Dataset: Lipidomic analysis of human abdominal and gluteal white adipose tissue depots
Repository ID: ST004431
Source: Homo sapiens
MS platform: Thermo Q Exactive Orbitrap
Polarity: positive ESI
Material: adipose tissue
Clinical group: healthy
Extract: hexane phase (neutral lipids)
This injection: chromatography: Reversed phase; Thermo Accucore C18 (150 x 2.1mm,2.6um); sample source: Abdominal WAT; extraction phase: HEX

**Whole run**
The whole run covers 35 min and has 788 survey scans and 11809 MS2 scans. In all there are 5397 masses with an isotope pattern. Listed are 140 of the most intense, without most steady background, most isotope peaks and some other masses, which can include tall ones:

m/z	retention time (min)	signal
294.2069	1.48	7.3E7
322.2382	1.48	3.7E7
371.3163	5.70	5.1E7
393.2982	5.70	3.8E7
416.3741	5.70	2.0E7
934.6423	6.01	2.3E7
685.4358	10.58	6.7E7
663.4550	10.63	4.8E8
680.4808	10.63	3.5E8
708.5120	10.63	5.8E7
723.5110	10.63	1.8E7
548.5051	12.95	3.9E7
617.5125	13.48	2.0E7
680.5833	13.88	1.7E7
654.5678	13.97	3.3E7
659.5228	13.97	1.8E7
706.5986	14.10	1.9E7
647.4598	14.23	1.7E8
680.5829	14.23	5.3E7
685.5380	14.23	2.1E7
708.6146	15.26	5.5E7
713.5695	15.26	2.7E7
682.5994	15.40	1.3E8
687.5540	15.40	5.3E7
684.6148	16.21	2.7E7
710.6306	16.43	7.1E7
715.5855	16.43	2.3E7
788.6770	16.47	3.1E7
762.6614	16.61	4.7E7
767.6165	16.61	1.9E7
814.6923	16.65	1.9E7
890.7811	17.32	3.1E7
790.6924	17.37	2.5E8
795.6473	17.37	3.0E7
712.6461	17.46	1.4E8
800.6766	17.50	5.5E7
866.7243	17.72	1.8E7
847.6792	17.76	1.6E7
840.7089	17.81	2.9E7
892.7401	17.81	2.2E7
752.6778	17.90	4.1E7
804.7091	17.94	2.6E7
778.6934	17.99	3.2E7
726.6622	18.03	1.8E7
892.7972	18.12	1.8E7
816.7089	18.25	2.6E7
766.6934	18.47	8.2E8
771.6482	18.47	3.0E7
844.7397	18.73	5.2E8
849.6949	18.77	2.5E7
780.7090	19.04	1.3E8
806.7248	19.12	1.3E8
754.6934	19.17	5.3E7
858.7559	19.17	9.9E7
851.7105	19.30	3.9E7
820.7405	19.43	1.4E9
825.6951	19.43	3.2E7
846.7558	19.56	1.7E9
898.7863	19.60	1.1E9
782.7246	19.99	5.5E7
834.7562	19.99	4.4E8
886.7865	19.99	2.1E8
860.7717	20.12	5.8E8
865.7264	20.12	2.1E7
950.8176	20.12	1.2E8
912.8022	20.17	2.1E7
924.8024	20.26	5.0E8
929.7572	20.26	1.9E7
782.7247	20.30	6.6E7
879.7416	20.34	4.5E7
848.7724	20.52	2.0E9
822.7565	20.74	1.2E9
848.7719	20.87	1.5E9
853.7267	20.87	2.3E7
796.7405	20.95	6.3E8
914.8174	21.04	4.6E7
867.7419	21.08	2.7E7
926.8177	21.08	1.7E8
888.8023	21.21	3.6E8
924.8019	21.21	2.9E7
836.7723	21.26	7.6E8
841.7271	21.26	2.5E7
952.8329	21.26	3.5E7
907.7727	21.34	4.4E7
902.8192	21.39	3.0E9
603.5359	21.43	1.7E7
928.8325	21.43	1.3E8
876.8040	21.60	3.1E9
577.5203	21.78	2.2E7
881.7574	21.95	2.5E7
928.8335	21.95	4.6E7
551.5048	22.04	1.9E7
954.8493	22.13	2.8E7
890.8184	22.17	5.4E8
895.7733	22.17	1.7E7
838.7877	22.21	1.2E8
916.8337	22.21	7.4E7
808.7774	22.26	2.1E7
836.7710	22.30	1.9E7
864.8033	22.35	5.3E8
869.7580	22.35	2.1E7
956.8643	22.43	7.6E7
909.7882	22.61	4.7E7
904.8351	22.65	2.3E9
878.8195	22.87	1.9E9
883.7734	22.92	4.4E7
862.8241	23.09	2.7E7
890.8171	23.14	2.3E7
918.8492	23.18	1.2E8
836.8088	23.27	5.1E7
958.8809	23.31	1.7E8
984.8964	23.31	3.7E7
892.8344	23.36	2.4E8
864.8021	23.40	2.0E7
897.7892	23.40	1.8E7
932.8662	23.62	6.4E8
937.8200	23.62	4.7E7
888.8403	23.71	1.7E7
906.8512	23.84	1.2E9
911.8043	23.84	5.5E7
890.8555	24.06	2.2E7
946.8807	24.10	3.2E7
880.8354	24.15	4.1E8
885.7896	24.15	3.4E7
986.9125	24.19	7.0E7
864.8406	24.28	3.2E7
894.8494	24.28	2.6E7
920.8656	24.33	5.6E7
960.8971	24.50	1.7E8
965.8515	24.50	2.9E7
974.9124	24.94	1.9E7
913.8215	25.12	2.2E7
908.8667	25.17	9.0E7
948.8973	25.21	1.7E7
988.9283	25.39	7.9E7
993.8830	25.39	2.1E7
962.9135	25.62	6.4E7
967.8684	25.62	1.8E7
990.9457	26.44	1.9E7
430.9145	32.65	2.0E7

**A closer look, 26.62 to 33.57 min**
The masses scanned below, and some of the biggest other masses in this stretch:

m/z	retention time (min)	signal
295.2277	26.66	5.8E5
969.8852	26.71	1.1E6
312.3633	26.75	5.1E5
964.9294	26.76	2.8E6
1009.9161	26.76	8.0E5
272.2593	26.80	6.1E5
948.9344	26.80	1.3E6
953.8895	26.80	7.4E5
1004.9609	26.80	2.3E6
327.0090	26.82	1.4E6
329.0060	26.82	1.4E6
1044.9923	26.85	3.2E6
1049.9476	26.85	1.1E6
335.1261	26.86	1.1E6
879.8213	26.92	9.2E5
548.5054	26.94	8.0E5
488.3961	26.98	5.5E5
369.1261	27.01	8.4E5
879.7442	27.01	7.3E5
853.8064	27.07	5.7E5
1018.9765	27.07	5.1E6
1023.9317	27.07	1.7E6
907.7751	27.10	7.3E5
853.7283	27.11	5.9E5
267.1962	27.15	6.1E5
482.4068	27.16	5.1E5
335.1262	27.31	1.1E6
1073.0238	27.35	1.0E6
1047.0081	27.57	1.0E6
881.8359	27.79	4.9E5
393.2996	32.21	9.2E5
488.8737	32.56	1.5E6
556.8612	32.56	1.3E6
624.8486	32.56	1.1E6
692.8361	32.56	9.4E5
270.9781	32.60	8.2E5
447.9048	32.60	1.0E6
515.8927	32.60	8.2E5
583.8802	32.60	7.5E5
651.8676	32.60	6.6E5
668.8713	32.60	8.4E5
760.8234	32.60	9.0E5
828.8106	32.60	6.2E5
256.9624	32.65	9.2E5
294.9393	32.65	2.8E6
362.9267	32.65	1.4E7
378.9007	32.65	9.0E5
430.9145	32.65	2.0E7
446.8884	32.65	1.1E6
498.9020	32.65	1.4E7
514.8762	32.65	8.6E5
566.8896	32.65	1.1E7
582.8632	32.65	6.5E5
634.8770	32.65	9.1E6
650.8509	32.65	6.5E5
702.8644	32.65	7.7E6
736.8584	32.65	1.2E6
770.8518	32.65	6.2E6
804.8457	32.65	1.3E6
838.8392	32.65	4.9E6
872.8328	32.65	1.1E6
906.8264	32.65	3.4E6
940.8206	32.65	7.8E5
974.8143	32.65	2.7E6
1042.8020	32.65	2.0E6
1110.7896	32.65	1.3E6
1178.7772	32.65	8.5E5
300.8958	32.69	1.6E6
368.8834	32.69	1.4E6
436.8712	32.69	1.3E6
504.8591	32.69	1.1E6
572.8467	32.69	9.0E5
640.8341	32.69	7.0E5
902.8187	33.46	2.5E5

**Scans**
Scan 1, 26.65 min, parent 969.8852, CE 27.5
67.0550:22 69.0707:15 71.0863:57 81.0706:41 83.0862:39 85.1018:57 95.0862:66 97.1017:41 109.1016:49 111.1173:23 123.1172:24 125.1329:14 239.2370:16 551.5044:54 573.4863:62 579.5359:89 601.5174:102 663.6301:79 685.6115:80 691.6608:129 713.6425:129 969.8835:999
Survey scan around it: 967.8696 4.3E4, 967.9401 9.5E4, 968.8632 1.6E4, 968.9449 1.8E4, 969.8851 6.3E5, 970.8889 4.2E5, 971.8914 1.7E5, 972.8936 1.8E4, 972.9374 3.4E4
Ion formula C61H118NaO6+; adduct and structure open.
Annotated peaks: m/z 969.8835 precursor; m/z 691.6608 C43H88NaO4+; m/z 685.6115 C43H82NaO4+; m/z 573.4863 C35H66NaO4+; m/z 125.1329 C9H17+; m/z 111.1173 C8H15+; m/z 109.1016 C8H13+; m/z 97.1017 C7H13+; m/z 95.0862 C7H11+; m/z 85.1018 C6H13+; m/z 83.0862 C6H11+; m/z 81.0706 C6H9+; m/z 71.0863 C5H11+; m/z 69.0707 C5H9+; m/z 67.0550 C5H7+

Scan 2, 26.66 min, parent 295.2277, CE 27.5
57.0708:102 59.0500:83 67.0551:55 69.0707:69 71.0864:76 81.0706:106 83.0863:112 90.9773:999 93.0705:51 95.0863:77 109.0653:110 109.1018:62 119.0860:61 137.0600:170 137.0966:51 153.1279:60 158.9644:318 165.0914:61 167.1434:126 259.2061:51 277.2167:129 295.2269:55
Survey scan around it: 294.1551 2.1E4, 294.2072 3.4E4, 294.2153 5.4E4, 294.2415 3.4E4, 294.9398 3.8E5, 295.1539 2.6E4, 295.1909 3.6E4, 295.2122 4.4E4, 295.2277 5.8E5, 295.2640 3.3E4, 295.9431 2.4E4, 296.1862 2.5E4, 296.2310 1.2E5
Likely formula C18H30O3 ([M+H]+, ion C18H31O3+). Much of the strong signal is not assigned to this ion.

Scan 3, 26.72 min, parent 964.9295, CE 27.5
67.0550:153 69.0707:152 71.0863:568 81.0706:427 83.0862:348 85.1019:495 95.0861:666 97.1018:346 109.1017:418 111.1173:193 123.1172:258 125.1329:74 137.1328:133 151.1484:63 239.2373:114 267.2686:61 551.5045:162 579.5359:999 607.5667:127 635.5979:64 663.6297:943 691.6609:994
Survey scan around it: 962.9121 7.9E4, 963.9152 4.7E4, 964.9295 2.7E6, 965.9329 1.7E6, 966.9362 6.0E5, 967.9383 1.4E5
triacylglycerol; TG 58:0; C61H118O6; [M+NH4]+.
Annotated peaks: m/z 691.6609 C45H87O4+; m/z 663.6297 C43H83O4+; m/z 579.5359 C37H71O4+; m/z 551.5045 C35H67O4+; m/z 267.2686 C18H35O+; m/z 239.2373 C16H31O+; m/z 151.1484 C11H19+; m/z 125.1329 C9H17+; m/z 111.1173 C8H15+; m/z 109.1017 C8H13+; m/z 97.1018 C7H13+; m/z 95.0861 C7H11+; m/z 85.1019 C6H13+; m/z 83.0862 C6H11+; m/z 81.0706 C6H9+; m/z 71.0863 C5H11+; m/z 69.0707 C5H9+; m/z 67.0550 C5H7+

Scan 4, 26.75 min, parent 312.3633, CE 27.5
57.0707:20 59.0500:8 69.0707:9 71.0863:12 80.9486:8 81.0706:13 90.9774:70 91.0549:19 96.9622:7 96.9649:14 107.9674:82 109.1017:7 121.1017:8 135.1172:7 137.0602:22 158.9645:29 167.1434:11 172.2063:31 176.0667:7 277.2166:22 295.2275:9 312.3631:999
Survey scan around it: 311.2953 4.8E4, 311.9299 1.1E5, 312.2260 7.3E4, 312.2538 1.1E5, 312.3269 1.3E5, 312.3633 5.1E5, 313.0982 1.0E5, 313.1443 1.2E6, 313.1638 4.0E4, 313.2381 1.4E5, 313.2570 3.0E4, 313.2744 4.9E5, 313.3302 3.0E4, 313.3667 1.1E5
Low-mass fragments fit 172.2063 C11H26N+, 109.1017 C8H13+, 91.0549 C7H7+, 81.0706 C6H9+, 71.0863 C5H11+, 69.0707 C5H9+, 59.0500 C3H7O+, 57.0707 C4H9+. Possible markers: 91.0549 (benzyl or tropylium). The spectrum may be mixed.

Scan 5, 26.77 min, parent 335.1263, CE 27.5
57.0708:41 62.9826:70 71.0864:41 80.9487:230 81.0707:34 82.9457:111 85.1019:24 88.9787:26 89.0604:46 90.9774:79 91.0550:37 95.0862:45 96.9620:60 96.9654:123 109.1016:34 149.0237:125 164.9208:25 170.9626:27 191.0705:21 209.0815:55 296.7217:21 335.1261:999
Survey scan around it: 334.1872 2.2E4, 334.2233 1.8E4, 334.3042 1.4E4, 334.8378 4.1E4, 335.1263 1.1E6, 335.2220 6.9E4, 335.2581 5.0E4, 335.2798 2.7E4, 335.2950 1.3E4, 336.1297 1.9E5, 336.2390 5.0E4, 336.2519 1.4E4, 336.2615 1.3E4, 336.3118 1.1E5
Ion formula C19H20NaO4+; adduct and structure open. Another ion of the same compound would help confirm this.

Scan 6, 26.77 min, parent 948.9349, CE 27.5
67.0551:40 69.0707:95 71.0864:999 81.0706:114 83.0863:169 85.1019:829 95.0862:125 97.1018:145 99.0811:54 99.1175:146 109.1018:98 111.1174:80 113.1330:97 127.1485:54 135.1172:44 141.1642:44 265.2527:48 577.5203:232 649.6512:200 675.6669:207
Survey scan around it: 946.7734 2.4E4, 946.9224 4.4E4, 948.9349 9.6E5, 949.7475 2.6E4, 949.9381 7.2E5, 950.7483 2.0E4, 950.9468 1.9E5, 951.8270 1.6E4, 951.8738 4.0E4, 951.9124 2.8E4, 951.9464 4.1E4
Best ion formula, uncertain: C61H122NO5+.
Annotated peaks: m/z 675.6669 C45H87O3+; m/z 649.6512 C43H85O3+; m/z 141.1642 C10H21+; m/z 127.1485 C9H19+; m/z 113.1330 C8H17+; m/z 111.1174 C8H15+; m/z 109.1018 C8H13+; m/z 99.1175 C7H15+; m/z 99.0811 C6H11O+; m/z 97.1018 C7H13+; m/z 95.0862 C7H11+; m/z 85.1019 C6H13+; m/z 83.0863 C6H11+; m/z 81.0706 C6H9+; m/z 71.0864 C5H11+; m/z 69.0707 C5H9+; m/z 67.0551 C5H7+

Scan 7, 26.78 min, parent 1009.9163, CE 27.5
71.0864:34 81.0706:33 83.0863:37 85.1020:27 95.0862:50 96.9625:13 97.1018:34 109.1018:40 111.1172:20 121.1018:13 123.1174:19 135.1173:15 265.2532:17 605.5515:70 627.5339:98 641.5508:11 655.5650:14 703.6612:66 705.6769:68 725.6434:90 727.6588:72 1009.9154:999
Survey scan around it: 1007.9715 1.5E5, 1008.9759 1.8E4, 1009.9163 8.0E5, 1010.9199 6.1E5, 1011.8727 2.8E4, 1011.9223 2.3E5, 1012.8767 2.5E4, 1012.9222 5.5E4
Best ion formula, uncertain: C64H122NaO6+.
Annotated peaks: m/z 1009.9154 precursor; m/z 727.6588 C46H88NaO4+; m/z 725.6434 C46H86NaO4+; m/z 655.5650 C41H76NaO4+; m/z 641.5508 C40H74NaO4+; m/z 627.5339 C39H72NaO4+; m/z 265.2532 C18H33O+; m/z 111.1172 C8H15+; m/z 109.1018 C8H13+; m/z 97.1018 C7H13+; m/z 95.0862 C7H11+; m/z 85.1020 C6H13+; m/z 83.0863 C6H11+; m/z 81.0706 C6H9+; m/z 71.0864 C5H11+

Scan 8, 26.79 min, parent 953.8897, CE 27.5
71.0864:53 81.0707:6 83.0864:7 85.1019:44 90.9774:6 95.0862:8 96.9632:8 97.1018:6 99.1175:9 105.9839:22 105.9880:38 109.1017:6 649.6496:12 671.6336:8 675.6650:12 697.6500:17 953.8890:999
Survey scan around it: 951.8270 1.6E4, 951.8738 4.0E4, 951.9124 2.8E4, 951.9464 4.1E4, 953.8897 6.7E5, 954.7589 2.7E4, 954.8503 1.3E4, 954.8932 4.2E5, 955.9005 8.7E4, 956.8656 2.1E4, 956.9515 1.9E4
Low-mass fragments fit 109.1017 C8H13+, 99.1175 C7H15+, 97.1018 C7H13+, 95.0862 C7H11+, 85.1019 C6H13+, 83.0864 C6H11+, 81.0707 C6H9+, 71.0864 C5H11+.

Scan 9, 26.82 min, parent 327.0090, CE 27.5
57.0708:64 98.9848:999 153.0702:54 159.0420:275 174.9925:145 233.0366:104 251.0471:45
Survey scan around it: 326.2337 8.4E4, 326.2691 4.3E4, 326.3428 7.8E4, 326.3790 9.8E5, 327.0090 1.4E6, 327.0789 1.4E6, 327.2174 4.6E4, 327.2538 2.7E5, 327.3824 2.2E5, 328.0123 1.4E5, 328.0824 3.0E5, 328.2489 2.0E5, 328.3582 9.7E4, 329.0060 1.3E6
Best ion formula, uncertain: C9H19Cl3O4P+. Class: Organic phosphoric acids and derivatives. The spectrum may be mixed.
Annotated peaks: m/z 57.0708 C4H9+

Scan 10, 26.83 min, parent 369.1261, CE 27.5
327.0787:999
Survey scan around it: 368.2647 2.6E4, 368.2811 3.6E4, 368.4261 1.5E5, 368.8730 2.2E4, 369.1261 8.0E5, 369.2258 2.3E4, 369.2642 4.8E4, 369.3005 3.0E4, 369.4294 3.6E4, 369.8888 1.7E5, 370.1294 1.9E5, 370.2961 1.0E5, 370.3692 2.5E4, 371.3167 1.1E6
[M+H]+ of C21H21O4P; best candidate, uncertain: 2-Isopropylphenyl diphenyl phosphate, CC(C)c1ccccc1OP(=O)(Oc1ccccc1)Oc1ccccc1. Class: Organic phosphoric acids and derivatives.
Chance of each structure for C21H21O4P [M+H]+: 2-Isopropylphenyl diphenyl phosphate, CC(C)c1ccccc1OP(=O)(Oc1ccccc1)Oc1ccccc1: 57%; diphenyl (4-propan-2-ylphenyl) phosphate, CC(C)c1ccc(OP(=O)(Oc2ccccc2)Oc2ccccc2)cc1: 16%; none of these: 27%
Annotated peaks: m/z 327.0787 C18H16O4P+ loss of C3H6

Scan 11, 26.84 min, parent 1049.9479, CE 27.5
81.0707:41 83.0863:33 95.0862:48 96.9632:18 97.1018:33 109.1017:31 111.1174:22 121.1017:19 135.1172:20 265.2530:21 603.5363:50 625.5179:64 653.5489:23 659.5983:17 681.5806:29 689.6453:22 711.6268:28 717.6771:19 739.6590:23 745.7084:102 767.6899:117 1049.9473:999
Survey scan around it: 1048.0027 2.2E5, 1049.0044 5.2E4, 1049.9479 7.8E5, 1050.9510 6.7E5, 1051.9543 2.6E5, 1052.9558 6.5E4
Likely formula C67H126O6 ([M+Na]+, ion C67H126NaO6+).
Annotated peaks: m/z 1049.9473 precursor; m/z 767.6899 C49H92NaO4+; m/z 739.6590 C47H88NaO4+; m/z 681.5806 C43H78NaO4+; m/z 653.5489 C41H74NaO4+; m/z 625.5179 C39H70NaO4+; m/z 111.1174 C8H15+; m/z 109.1017 C8H13+; m/z 97.1018 C7H13+; m/z 95.0862 C7H11+; m/z 83.0863 C6H11+; m/z 81.0707 C6H9+

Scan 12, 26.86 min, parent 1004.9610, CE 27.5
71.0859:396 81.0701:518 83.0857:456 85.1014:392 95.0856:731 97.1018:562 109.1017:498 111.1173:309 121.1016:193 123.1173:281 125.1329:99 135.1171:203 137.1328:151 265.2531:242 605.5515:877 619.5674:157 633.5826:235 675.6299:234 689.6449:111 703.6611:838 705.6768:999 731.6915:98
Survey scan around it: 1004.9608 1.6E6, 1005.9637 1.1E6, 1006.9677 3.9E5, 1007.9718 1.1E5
Level 3: TG 61:1 | C64H122O6 | [M+NH4]+.
Annotated peaks: m/z 705.6768 C46H89O4+; m/z 703.6611 C46H87O4+; m/z 675.6299 C44H83O4+; m/z 633.5826 C41H77O4+; m/z 619.5674 C40H75O4+; m/z 605.5515 C39H73O4+; m/z 265.2531 C18H33O+; m/z 125.1329 C9H17+; m/z 111.1173 C8H15+; m/z 109.1017 C8H13+; m/z 97.1018 C7H13+; m/z 95.0856 C7H11+; m/z 85.1014 C6H13+; m/z 83.0857 C6H11+; m/z 81.0701 C6H9+; m/z 71.0859 C5H11+

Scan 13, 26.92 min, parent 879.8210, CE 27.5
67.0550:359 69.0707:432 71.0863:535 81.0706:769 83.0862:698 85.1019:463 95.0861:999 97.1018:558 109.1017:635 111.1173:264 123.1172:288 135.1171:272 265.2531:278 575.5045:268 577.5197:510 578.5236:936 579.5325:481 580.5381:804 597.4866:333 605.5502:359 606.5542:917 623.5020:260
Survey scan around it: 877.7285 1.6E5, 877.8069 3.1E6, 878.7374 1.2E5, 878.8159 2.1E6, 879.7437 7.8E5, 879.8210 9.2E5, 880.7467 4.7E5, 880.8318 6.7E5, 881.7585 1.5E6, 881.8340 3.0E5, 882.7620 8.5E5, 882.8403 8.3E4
Low-mass fragments fit 111.1173 C8H15+, 109.1017 C8H13+, 97.1018 C7H13+, 95.0861 C7H11+, 85.1019 C6H13+, 83.0862 C6H11+, 81.0706 C6H9+, 71.0863 C5H11+, 69.0707 C5H9+, 67.0550 C5H7+.

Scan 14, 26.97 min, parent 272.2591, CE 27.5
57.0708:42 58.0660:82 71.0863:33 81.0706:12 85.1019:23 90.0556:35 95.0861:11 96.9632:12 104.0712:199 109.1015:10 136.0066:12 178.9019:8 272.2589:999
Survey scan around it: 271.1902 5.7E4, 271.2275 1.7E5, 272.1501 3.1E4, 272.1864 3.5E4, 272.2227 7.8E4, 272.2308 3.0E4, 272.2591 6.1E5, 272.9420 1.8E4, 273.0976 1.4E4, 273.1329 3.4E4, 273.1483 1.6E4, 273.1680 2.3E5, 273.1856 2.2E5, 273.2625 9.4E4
Likely 2-(Dodecyldimethylammonio)acetate, CCCCCCCCCCCC[N+](C)(C)CC(=O)[O-] or a close isomer (C16H33NO2, [M+H]+).
Annotated peaks: m/z 272.2589 precursor; m/z 109.1015 C8H13+; m/z 104.0712 C4H10NO2+; m/z 95.0861 C7H11+; m/z 90.0556 C3H8NO2+; m/z 85.1019 C6H13+; m/z 81.0706 C6H9+; m/z 71.0863 C5H11+; m/z 58.0660 C3H8N+; m/z 57.0708 C4H9+

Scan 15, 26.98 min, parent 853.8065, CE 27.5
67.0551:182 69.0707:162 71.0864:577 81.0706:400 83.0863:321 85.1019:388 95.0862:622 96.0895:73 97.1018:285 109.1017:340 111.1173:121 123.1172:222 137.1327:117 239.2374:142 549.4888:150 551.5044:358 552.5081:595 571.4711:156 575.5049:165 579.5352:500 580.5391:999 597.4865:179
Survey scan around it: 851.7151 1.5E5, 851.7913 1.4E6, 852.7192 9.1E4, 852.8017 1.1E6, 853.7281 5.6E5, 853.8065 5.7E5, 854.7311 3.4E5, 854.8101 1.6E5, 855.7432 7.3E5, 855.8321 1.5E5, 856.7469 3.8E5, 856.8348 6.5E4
Low-mass fragments fit 111.1173 C8H15+, 109.1017 C8H13+, 97.1018 C7H13+, 95.0862 C7H11+, 85.1019 C6H13+, 83.0863 C6H11+, 81.0706 C6H9+, 71.0864 C5H11+, 69.0707 C5H9+, 67.0551 C5H7+.

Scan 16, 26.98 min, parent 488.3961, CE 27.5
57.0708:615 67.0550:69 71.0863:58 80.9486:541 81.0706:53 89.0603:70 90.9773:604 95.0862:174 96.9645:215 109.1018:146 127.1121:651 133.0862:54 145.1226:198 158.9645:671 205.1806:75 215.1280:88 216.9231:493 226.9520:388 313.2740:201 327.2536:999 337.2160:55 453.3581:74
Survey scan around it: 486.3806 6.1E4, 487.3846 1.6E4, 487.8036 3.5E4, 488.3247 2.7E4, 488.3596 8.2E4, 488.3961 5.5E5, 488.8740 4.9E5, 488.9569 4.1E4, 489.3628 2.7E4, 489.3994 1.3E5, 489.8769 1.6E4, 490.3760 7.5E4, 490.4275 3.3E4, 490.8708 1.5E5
Best ion formula, uncertain: C27H54NO6+. The spectrum may be mixed.

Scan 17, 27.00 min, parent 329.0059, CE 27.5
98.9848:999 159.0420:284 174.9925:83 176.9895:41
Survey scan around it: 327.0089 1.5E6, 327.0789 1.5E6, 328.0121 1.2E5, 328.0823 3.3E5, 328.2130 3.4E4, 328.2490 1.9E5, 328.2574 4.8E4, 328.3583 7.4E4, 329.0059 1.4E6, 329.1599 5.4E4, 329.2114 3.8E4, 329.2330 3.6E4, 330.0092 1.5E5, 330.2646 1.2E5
Best ion formula, uncertain: C9H19Cl3O4P+. What was isolated is the M+2 isotope of that ion.

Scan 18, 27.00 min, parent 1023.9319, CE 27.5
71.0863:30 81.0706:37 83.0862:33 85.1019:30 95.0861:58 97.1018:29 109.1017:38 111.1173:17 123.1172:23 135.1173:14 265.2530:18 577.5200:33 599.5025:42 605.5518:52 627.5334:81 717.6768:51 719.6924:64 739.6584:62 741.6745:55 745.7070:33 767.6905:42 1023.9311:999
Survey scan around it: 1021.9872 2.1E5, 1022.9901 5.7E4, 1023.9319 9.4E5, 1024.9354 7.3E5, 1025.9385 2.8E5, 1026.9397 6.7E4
Best ion formula, uncertain: C65H124NaO6+.
Annotated peaks: m/z 1023.9311 precursor; m/z 767.6905 C49H92NaO4+; m/z 745.7070 C47H94NaO4+; m/z 741.6745 C47H90NaO4+; m/z 627.5334 C39H72NaO4+; m/z 599.5025 C37H68NaO4+; m/z 265.2530 C18H33O+; m/z 111.1173 C8H15+; m/z 109.1017 C8H13+; m/z 97.1018 C7H13+; m/z 95.0861 C7H11+; m/z 85.1019 C6H13+; m/z 83.0862 C6H11+; m/z 81.0706 C6H9+; m/z 71.0863 C5H11+

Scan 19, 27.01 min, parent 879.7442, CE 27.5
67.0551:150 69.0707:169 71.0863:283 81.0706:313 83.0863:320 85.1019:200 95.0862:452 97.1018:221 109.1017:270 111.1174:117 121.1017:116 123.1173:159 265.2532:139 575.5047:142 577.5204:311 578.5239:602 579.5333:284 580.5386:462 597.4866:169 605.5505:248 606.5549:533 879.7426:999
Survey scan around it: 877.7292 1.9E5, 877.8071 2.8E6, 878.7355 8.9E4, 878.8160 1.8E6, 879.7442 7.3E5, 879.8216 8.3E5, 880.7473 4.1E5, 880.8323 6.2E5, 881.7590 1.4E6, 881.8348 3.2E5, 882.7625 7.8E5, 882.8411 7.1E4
Best ion formula, uncertain: C55H100NaO6+. Class: Glycerolipids. This scan alone may not settle the call. The spectrum may be mixed.
Annotated peaks: m/z 879.7426 precursor; m/z 605.5505 C37H74NaO4+; m/z 597.4866 C37H66NaO4+; m/z 579.5333 C35H72NaO4+; m/z 265.2532 C18H33O+; m/z 111.1174 C8H15+; m/z 109.1017 C8H13+; m/z 97.1018 C7H13+; m/z 95.0862 C7H11+; m/z 85.1019 C6H13+; m/z 83.0863 C6H11+; m/z 81.0706 C6H9+; m/z 71.0863 C5H11+; m/z 69.0707 C5H9+; m/z 67.0551 C5H7+

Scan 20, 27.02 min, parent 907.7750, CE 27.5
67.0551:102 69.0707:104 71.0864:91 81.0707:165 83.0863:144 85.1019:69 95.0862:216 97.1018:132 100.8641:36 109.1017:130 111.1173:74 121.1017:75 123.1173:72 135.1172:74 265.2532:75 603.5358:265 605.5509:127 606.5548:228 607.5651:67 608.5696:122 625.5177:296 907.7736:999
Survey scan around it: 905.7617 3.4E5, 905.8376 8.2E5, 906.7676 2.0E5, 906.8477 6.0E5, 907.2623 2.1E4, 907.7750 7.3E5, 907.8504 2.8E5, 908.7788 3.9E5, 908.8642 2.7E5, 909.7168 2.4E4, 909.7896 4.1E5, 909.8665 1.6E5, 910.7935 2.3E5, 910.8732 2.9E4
Likely formula C57H104O6 ([M+Na]+, ion C57H104NaO6+). Class: Glycerolipids.
Annotated peaks: m/z 907.7736 precursor; m/z 625.5177 C39H70NaO4+; m/z 607.5651 C37H76NaO4+; m/z 605.5509 C37H74NaO4+; m/z 265.2532 C18H33O+; m/z 111.1173 C8H15+; m/z 109.1017 C8H13+; m/z 97.1018 C7H13+; m/z 95.0862 C7H11+; m/z 85.1019 C6H13+; m/z 83.0863 C6H11+; m/z 81.0707 C6H9+; m/z 71.0864 C5H11+; m/z 69.0707 C5H9+; m/z 67.0551 C5H7+

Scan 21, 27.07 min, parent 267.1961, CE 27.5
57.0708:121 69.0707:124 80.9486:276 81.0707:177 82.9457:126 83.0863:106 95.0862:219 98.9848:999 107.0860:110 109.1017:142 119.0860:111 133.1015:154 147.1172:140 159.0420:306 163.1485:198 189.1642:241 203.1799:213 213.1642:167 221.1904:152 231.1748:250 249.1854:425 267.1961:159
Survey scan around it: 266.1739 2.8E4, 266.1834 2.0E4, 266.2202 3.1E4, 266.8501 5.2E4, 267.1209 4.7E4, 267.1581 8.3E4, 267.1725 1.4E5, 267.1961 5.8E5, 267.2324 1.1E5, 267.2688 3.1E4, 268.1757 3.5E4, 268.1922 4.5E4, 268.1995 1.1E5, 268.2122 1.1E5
Ion formula C16H27O3+; adduct and structure open.
Annotated peaks: m/z 267.1961 precursor; m/z 249.1854 C16H25O2+ loss of H2O; m/z 231.1748 C16H23O+ loss of 2 H2O; m/z 221.1904 C15H25O+ loss of CH2O2; m/z 213.1642 C16H21+ loss of 3 H2O; m/z 203.1799 C15H23+ loss of CH2O2 + H2O; m/z 189.1642 C14H21+ loss of C2H6O3; m/z 163.1485 C12H19+; m/z 147.1172 C11H15+; m/z 133.1015 C10H13+; m/z 119.0860 C9H11+; m/z 109.1017 C8H13+; m/z 107.0860 C8H11+; m/z 95.0862 C7H11+; m/z 83.0863 C6H11+; m/z 81.0707 C6H9+; m/z 69.0707 C5H9+; m/z 57.0708 C4H9+

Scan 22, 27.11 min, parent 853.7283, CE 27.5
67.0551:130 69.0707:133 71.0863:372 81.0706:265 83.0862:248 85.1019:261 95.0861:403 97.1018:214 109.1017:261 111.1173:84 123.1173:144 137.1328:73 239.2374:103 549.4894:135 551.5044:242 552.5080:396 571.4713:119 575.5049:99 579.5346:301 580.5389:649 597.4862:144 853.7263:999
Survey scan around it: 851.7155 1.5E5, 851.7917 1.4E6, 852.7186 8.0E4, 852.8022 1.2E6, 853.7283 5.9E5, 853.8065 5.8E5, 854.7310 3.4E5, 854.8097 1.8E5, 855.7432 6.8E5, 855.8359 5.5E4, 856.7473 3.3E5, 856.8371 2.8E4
Best ion formula, uncertain: C53H98NaO6+. Class: Glycerolipids.
Annotated peaks: m/z 853.7263 precursor; m/z 597.4862 C37H66NaO4+; m/z 579.5346 C35H72NaO4+; m/z 571.4713 C35H64NaO4+; m/z 239.2374 C16H31O+; m/z 111.1173 C8H15+; m/z 109.1017 C8H13+; m/z 97.1018 C7H13+; m/z 95.0861 C7H11+; m/z 85.1019 C6H13+; m/z 83.0862 C6H11+; m/z 81.0706 C6H9+; m/z 71.0863 C5H11+; m/z 69.0707 C5H9+; m/z 67.0551 C5H7+

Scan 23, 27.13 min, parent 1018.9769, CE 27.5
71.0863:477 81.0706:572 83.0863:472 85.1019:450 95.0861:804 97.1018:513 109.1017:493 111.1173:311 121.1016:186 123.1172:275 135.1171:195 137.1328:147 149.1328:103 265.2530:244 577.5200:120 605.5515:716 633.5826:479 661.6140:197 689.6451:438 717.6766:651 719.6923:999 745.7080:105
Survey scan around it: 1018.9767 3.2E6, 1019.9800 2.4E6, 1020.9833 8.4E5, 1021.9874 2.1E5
[M+NH4]+ of TG 62:1, C65H124O6 (rule-based lipid annotation). Sum composition; the individual chains are not resolved.
Annotated peaks: m/z 745.7080 C49H93O4+; m/z 719.6923 C47H91O4+; m/z 717.6766 C47H89O4+; m/z 661.6140 C43H81O4+; m/z 633.5826 C41H77O4+; m/z 605.5515 C39H73O4+; m/z 577.5200 C37H69O4+; m/z 265.2530 C18H33O+; m/z 111.1173 C8H15+; m/z 109.1017 C8H13+; m/z 97.1018 C7H13+; m/z 95.0861 C7H11+; m/z 85.1019 C6H13+; m/z 83.0863 C6H11+; m/z 81.0706 C6H9+; m/z 71.0863 C5H11+

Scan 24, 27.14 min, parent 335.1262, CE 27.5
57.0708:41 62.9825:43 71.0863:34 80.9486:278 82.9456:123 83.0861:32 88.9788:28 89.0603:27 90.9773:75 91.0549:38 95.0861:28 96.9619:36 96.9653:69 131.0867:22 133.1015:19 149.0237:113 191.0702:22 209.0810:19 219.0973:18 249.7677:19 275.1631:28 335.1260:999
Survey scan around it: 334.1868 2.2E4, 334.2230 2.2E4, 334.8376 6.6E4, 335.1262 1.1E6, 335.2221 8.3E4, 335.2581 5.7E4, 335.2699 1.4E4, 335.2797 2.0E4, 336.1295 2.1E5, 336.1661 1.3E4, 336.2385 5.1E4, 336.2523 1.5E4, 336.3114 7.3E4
Ion formula C19H20NaO4+; adduct and structure open. Another ion of the same compound would help confirm this.

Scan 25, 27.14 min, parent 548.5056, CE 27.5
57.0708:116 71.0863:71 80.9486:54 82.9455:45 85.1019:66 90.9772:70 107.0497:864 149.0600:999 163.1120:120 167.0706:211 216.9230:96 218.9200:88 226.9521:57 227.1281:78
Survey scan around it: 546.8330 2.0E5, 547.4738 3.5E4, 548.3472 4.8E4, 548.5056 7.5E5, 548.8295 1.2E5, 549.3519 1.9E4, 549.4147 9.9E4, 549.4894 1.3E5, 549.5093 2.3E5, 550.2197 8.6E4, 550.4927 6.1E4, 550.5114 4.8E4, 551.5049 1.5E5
Likely Irganox 1076, CCCCCCCCCCCCCCCCCCOC(=O)CCc1cc(C(C)(C)C)c(O)c(C(C)(C)C)c1 or a close isomer (C35H62O3, [M+NH4]+). Class: Fatty Acyls.
Annotated peaks: m/z 167.0706 C9H11O3+; m/z 163.1120 C11H15O+; m/z 149.0600 C9H9O2+; m/z 107.0497 C7H7O+; m/z 85.1019 C6H13+; m/z 71.0863 C5H11+; m/z 57.0708 C4H9+

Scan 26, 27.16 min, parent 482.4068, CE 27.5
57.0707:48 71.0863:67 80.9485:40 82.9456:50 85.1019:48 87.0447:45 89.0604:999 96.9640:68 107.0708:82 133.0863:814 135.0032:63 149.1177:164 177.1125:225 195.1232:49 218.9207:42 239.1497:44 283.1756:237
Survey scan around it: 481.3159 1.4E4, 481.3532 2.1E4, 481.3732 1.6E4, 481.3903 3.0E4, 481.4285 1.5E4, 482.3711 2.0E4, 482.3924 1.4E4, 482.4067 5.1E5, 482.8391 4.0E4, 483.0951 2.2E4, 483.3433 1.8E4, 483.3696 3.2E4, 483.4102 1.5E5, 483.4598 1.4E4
Likely formula C25H52O7 ([M+NH4]+, ion C25H56NO7+). Class: Organooxygen compounds.
Chance of each structure for C25H52O7 [M+NH4]+: CCCCCCCCCCCCCOCCOCCOCCOCCOCCOCCO: 24%; CCCCCCCCCCCC(C)OCCOCCOCCOCCOCCOCCO (in silico): 8%; none of these: 68%
Annotated peaks: m/z 283.1756 C12H27O7+; m/z 239.1497 C10H23O6+; m/z 195.1232 C8H19O5+; m/z 107.0708 C4H11O3+; m/z 87.0447 C4H7O2+; m/z 85.1019 C6H13+; m/z 71.0863 C5H11+; m/z 57.0707 C4H9+

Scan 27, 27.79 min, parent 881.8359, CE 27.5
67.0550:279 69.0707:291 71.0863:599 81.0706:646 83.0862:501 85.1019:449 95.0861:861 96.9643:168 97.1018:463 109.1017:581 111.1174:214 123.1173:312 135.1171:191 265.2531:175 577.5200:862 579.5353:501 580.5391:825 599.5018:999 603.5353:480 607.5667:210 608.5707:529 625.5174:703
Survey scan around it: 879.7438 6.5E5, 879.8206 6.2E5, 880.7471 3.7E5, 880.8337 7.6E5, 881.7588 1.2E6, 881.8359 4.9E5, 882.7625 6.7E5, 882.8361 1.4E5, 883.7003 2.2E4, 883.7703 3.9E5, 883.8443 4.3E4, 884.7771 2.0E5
Ion formula C55H110NO6+; adduct and structure open. Class: Glycerolipids. What was isolated is the M+1 isotope of that ion. The spectrum may be mixed.

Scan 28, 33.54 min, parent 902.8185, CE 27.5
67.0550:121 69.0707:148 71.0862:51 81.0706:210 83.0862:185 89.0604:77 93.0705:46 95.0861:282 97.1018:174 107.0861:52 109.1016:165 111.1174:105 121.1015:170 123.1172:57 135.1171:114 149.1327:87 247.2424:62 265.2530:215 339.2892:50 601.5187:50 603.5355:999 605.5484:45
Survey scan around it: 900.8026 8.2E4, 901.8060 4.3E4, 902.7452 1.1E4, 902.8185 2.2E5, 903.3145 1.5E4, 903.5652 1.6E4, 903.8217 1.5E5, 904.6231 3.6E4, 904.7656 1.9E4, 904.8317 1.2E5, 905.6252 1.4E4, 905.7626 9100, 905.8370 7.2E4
[M+NH4]+ of TG 54:3, C57H104O6 (rule-based lipid annotation). Only the total of carbons and double bonds is known.
Annotated peaks: m/z 265.2530 C18H33O+; m/z 247.2424 C18H31+; m/z 111.1174 C8H15+; m/z 109.1016 C8H13+; m/z 107.0861 C8H11+; m/z 97.1018 C7H13+; m/z 95.0861 C7H11+; m/z 93.0705 C7H9+; m/z 83.0862 C6H11+; m/z 81.0706 C6H9+; m/z 71.0862 C5H11+; m/z 69.0707 C5H9+; m/z 67.0550 C5H7+

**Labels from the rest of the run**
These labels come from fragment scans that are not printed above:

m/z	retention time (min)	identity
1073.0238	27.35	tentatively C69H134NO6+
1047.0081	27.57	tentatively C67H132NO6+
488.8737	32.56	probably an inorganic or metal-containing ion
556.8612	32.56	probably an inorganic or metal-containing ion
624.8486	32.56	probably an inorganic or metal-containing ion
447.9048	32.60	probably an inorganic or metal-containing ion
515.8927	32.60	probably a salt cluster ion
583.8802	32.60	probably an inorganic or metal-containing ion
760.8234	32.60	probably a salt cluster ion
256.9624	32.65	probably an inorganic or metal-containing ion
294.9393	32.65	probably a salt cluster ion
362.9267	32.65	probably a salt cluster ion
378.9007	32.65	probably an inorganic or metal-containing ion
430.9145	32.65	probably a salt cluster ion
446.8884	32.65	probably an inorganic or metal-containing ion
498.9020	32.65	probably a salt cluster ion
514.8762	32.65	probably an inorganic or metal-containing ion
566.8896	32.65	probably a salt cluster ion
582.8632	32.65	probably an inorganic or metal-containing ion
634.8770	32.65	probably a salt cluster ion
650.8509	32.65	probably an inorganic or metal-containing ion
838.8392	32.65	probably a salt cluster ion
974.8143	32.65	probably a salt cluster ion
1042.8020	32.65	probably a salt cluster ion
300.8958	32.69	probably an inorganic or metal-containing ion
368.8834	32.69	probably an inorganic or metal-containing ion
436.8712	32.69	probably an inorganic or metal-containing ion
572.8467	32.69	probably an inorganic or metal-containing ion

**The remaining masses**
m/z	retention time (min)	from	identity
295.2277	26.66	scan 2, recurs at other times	probably C18H30O3 [M+H]+ (the spectrum may be mixed) (perhaps background, or a peak's tail)
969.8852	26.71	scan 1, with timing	probably [M+Na]+ of the molecule that gives 964.9294 (TG 58:0)
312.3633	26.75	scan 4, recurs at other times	unassigned (perhaps background, or a peak's tail)
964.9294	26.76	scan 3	TG 58:0, C61H118O6 [M+NH4]+
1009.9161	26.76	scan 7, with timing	probably [M+Na]+ of the molecule that gives 1004.9609 (TG 61:1)
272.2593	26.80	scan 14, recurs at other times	likely 2-(Dodecyldimethylammonio)acetate or an isomer, C16H33NO2 [M+H]+, usually a lab contaminant (perhaps background, or a peak's tail)
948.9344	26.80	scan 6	tentatively C61H122NO5+
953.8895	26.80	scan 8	unassigned
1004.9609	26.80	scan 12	TG 61:1, C64H122O6 [M+NH4]+
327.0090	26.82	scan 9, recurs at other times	tentatively C9H19Cl3O4P+ (the spectrum may be mixed) (perhaps background, or a peak's tail)
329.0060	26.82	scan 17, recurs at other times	perhaps an isotope peak of C9H19Cl3O4P+ (perhaps background, or a peak's tail)
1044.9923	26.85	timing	probably [M+NH4]+ of the molecule that gives 1049.9476 (C67H126O6)
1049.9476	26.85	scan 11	probably C67H126O6 [M+Na]+
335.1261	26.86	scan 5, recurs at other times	probably C19H20NaO4+ (perhaps background, or a peak's tail)
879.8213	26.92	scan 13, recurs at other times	unassigned (perhaps background, or a peak's tail)
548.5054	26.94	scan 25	likely Irganox 1076 or an isomer, C35H62O3 [M+NH4]+, usually a lab contaminant
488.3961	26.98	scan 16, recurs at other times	tentatively C27H54NO6+ (the spectrum may be mixed) (perhaps background, or a peak's tail)
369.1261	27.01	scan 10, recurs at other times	tentatively 2-Isopropylphenyl diphenyl phosphate, C21H21O4P [M+H]+, usually a lab contaminant (perhaps background, or a peak's tail)
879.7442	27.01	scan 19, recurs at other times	tentatively C55H100NaO6+ (the spectrum may be mixed) (perhaps background, or a peak's tail)
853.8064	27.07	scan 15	unassigned
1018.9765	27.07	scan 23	TG 62:1, C65H124O6 [M+NH4]+
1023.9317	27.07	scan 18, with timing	probably [M+Na]+ of the molecule that gives 1018.9765 (TG 62:1)
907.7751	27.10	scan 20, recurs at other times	probably C57H104O6 [M+Na]+ (perhaps background, or a peak's tail)
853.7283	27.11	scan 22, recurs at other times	tentatively C53H98NaO6+ (perhaps background, or a peak's tail)
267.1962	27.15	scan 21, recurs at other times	C16H27O3+ (perhaps background, or a peak's tail)
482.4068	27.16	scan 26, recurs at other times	probably C25H52O7 [M+NH4]+ (perhaps background, or a peak's tail)
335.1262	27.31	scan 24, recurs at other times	probably C19H20NaO4+ (perhaps background, or a peak's tail)
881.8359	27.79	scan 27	perhaps an isotope peak of C55H110NO6+
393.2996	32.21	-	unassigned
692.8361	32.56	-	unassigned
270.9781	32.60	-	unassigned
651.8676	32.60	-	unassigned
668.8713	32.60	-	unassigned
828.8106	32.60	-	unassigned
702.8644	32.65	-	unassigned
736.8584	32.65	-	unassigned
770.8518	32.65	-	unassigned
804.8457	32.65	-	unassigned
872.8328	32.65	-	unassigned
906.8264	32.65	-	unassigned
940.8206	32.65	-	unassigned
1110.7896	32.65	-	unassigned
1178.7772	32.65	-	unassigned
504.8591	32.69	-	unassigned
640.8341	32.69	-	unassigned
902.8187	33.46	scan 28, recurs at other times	TG 54:3, C57H104O6 [M+NH4]+ (perhaps background, or a peak's tail)

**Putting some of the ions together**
- At 26.76 min, 2 masses probably come from one molecule, TG 58:0 (C61H118O6): 964.9294 [M+NH4]+ and 969.8852 [M+Na]+.
- At 26.80 min, 2 masses probably come from one molecule, TG 61:1 (C64H122O6): 1004.9609 [M+NH4]+ and 1009.9161 [M+Na]+.
- At 26.85 min, 2 masses probably come from one molecule, C67H126O6: 1049.9476 [M+Na]+ and 1044.9923 [M+NH4]+.
- At 27.07 min, 2 masses probably come from one molecule, TG 62:1 (C65H124O6): 1018.9765 [M+NH4]+ and 1023.9317 [M+Na]+.